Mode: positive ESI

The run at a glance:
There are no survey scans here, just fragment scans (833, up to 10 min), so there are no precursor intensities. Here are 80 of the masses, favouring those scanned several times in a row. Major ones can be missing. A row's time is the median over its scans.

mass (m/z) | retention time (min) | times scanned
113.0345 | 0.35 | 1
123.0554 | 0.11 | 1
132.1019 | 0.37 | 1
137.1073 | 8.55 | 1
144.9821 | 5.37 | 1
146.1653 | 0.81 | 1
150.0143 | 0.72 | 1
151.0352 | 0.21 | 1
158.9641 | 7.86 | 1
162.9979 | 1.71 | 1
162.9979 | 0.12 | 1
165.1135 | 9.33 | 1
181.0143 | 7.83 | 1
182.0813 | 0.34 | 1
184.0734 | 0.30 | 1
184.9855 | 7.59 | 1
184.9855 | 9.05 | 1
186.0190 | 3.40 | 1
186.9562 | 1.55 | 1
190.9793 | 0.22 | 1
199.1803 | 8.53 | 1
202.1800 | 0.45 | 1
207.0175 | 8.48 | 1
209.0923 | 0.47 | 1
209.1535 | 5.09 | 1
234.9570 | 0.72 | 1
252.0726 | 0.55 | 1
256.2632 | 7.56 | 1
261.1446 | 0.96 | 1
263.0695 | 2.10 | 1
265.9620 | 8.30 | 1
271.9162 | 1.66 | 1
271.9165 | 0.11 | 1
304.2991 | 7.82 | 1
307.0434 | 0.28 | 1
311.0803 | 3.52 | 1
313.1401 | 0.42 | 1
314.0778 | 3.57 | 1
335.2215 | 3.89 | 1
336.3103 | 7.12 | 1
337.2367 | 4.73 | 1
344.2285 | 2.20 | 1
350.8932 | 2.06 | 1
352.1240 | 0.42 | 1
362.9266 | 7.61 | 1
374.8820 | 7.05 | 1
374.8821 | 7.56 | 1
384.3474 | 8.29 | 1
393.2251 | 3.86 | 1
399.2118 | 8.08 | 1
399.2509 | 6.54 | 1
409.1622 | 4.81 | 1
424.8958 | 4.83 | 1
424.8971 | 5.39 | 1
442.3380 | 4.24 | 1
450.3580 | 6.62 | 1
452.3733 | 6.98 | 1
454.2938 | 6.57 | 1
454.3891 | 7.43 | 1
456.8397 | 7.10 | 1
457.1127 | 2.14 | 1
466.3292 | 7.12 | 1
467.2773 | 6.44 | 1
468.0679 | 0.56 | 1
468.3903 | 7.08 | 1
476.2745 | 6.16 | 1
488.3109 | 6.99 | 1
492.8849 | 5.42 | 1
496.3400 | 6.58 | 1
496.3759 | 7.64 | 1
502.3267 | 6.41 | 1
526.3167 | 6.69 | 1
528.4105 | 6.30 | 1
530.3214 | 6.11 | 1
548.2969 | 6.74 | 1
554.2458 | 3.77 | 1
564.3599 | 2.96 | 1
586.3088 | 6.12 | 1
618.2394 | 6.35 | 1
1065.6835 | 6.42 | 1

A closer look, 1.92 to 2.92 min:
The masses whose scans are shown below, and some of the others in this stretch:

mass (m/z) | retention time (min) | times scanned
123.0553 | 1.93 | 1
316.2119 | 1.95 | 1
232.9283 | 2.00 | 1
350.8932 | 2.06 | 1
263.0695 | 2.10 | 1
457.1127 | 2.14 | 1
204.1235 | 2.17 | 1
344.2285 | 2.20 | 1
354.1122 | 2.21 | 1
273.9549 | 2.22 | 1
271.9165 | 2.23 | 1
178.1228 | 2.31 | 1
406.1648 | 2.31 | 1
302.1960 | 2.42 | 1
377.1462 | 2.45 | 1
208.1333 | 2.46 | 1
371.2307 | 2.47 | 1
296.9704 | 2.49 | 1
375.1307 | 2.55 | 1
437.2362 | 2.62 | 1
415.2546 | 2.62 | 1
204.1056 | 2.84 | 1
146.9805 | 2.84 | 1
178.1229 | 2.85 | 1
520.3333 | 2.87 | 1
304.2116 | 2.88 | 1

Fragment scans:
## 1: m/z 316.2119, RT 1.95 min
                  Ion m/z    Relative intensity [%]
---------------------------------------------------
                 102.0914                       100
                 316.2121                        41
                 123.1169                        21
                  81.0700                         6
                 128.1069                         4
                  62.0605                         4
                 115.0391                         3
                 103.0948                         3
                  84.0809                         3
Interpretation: Likely formula C16H29NO5 ([M+H]+, ion C16H30NO5+). Estimated probability 0.91.
Candidates for C16H29NO5 [M+H]+, with the chance of each: COC(=O)CCC(=O)OCCN1C(C)(C)CC(O)CC1(C)C (0.11); CC1(C)CC(OC(=O)CCCC(=O)O)CC(C)(C)N1CCO (in silico) (0.03); COC(=O)CCC(=O)OC1CC(C)(C)N(CCO)C(C)(C)C1 (in silico) (0.03); something else (0.83)
Annotated peaks: 62.0605 = C2H8NO+; 81.0700 = C6H9+; 102.0914 = C5H12NO+; 123.1169 = C9H15+; 128.1069 = C7H14NO+; 316.2121 = C16H30NO5+ precursor

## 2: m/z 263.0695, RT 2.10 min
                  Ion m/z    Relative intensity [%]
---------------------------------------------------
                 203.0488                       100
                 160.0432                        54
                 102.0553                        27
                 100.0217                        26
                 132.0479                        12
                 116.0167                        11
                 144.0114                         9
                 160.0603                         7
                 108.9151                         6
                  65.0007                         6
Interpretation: Likely formula C9H14N2O5S ([M+H]+, ion C9H15N2O5S+). Estimated probability 0.95.
Annotated peaks: 100.0217 = C4H6NS+; 102.0553 = C4H8NO2+; 116.0167 = C4H6NOS+; 132.0479 = C5H10NOS+; 144.0114 = C5H6NO2S+; 160.0432 = C6H10NO2S+; 160.0603 = C6H10NO4+; 203.0488 = C7H11N2O3S+

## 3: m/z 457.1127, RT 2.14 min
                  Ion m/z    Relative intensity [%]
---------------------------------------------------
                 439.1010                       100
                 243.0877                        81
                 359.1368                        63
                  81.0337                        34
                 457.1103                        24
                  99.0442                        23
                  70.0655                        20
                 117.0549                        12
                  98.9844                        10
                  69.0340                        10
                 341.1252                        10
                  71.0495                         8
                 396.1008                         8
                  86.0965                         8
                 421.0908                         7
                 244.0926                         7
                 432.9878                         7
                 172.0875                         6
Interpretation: [M+H]+ of flavin mononucleotide (C17H21N4O9P); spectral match. Cc1cc2nc3c(=O)[nH]c(=O)nc-3n(CC(O)C(O)C(O)COP(=O)(O)O)c2cc1C.
Annotated peaks: 69.0340 = C4H5O+; 70.0655 = C4H8N+; 71.0495 = C4H7O+; 81.0337 = C5H5O+; 98.9844 = H4O4P+; 99.0442 = C5H7O2+; 117.0549 = C5H9O3+; 172.0875 = C10H10N3+; 243.0877 = C12H11N4O2+; 341.1252 = C15H22N2O5P+; 359.1368 = C17H19N4O5+; 421.0908 = C17H18N4O7P+; 439.1010 = C17H20N4O8P+; 457.1103 = C17H22N4O9P+ precursor

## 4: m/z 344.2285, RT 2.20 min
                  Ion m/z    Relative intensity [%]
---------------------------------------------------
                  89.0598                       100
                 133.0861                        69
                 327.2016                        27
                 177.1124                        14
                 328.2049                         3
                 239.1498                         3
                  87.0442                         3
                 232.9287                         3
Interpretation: Best structure, with high confidence: heptaethylene glycol, OCCOCCOCCOCCOCCOCCOCCO (C14H30O8, [M+NH4]+). Estimated probability 0.96. Class: Organooxygen compounds.
Candidates for C14H30O8 [M+NH4]+, with the chance of each: heptaethylene glycol, OCCOCCOCCOCCOCCOCCOCCO (0.96); something else (0.04)
Annotated peaks: 89.0598 = C4H9O2+; 133.0861 = C6H13O3+; 177.1124 = C8H17O4+; 327.2016 = C14H31O8+

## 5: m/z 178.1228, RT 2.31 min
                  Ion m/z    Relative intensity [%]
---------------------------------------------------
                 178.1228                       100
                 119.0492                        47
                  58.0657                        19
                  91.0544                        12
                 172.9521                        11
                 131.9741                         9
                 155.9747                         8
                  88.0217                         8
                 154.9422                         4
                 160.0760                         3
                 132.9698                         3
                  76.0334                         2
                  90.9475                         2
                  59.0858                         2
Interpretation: Ion formula C11H16NO+; adduct and structure open. Estimated probability 0.99.
Annotated peaks: 58.0657 = C3H8N+; 91.0544 = C7H7+; 119.0492 = C8H7O+; 178.1228 = C11H16NO+ precursor

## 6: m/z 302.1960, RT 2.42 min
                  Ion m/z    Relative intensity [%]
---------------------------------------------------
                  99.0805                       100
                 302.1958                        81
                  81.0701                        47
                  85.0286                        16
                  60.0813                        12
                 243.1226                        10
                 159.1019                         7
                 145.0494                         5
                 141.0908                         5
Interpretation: Likely formula C15H27NO5 ([M+H]+, ion C15H28NO5+). Estimated probability 0.94.
Candidates for C15H27NO5 [M+H]+, with the chance of each: CC1CCCC(CC(=O)OC(CC(=O)[O-])C[N+](C)(C)C)O1 (in silico) (0.12); CCC1CCC(CC(=O)OC(CC(=O)[O-])C[N+](C)(C)C)O1 (in silico) (0.03); something else (0.85)
Annotated peaks: 60.0813 = C3H10N+; 81.0701 = C6H9+; 85.0286 = C4H5O2+; 99.0805 = C6H11O+; 141.0908 = C8H13O2+; 145.0494 = C6H9O4+; 159.1019 = C8H15O3+; 243.1226 = C12H19O5+; 302.1958 = C15H28NO5+ precursor

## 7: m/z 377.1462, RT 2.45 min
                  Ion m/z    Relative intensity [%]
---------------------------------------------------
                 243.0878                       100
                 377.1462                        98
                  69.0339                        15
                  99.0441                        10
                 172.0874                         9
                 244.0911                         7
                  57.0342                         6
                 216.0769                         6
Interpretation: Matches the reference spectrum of Riboflavin. Formula C17H20N4O6, ion [M+H]+, structure C(O)C(O)C(O)C(O)Cn1c2nc(=O)nc(O)c-2nc2cc(C)c(C)cc21.
Annotated peaks: 57.0342 = C3H5O+; 69.0339 = C4H5O+; 99.0441 = C5H7O2+; 172.0874 = C10H10N3+; 216.0769 = C11H10N3O2+; 243.0878 = C12H11N4O2+; 377.1462 = C17H21N4O6+ precursor

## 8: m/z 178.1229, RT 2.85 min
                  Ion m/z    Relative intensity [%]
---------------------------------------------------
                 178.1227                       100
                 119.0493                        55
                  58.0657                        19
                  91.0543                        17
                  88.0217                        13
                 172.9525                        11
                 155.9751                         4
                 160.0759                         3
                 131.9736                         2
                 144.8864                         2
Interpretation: Ion formula C11H16NO+; adduct and structure open. Estimated probability 1.00.
Candidates for C11H16NO [M]+, with the chance of each: (3-formylphenyl)methyl-trimethylazanium, C[N+](C)(C)Cc1cccc(C=O)c1 (0.34); (2-formylphenyl)methyl-trimethylazanium, C[N+](C)(C)Cc1ccccc1C=O (0.27); trimethyl(phenacyl)azanium, C[N+](C)(C)CC(=O)c1ccccc1 (0.16); (4-formylphenyl)methyl-trimethylazanium, C[N+](C)(C)Cc1ccc(C=O)cc1 (0.04); something else (0.19)
Annotated peaks: 58.0657 = C3H8N+; 91.0543 = C7H7+; 119.0493 = C8H7O+; 178.1227 = C11H16NO+ precursor

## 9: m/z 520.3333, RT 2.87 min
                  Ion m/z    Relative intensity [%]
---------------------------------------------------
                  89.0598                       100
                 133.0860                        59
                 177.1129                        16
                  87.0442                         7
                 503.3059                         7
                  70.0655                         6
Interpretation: Ion formula C22H50NO12+; adduct and structure open. Estimated probability 0.98.
Annotated peaks: 87.0442 = C4H7O2+; 89.0598 = C4H9O2+; 133.0860 = C6H13O3+; 177.1129 = C8H17O4+; 503.3059 = C22H47O12+

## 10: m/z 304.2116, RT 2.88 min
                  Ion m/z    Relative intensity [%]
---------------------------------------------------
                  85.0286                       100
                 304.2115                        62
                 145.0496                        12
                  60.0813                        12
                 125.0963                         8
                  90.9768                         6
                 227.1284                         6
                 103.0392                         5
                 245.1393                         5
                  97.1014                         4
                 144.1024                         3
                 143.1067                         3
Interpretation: Fragments are those of a acylcarnitine. Mass fits CAR 8:0;O, C15H29NO5, as [M+H]+.
Annotated peaks: 60.0813 = C3H10N+; 85.0286 = C4H5O2+; 97.1014 = C7H13+; 103.0392 = C4H7O3+; 125.0963 = C8H13O+; 145.0496 = C6H9O4+; 227.1284 = C12H19O4+; 245.1393 = C12H21O5+; 304.2115 = C15H30NO5+ precursor

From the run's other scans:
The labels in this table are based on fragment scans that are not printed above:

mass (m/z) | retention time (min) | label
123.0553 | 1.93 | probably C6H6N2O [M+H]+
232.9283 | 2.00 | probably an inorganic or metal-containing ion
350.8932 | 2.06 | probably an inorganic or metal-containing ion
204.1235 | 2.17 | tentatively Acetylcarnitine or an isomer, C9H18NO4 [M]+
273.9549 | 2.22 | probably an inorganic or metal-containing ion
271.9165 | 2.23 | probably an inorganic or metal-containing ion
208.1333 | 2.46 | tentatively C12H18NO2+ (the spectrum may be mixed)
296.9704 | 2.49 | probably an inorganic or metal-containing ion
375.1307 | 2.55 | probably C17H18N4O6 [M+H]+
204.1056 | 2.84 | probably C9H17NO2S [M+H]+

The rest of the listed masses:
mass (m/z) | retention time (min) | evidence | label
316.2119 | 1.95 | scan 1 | probably C16H29NO5 [M+H]+
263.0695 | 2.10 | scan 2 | probably C9H14N2O5S [M+H]+
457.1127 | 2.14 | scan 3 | putatively flavin mononucleotide, C17H21N4O9P [M+H]+
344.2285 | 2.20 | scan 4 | heptaethylene glycol, C14H30O8 [M+NH4]+, usually a lab contaminant
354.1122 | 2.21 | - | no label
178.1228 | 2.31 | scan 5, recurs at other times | C11H16NO+ (perhaps background, or a peak's tail)
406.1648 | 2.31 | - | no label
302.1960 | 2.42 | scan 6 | probably C15H27NO5 [M+H]+
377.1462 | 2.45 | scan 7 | putatively Riboflavin, C17H20N4O6 [M+H]+
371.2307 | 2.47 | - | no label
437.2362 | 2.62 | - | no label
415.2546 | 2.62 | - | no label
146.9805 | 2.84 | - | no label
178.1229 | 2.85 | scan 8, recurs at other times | C11H16NO+ (perhaps background, or a peak's tail)
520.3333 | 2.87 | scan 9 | C22H50NO12+, in a PEG-type series, so probably a contaminant
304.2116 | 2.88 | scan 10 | CAR 8:0;O, C15H29NO5 [M+H]+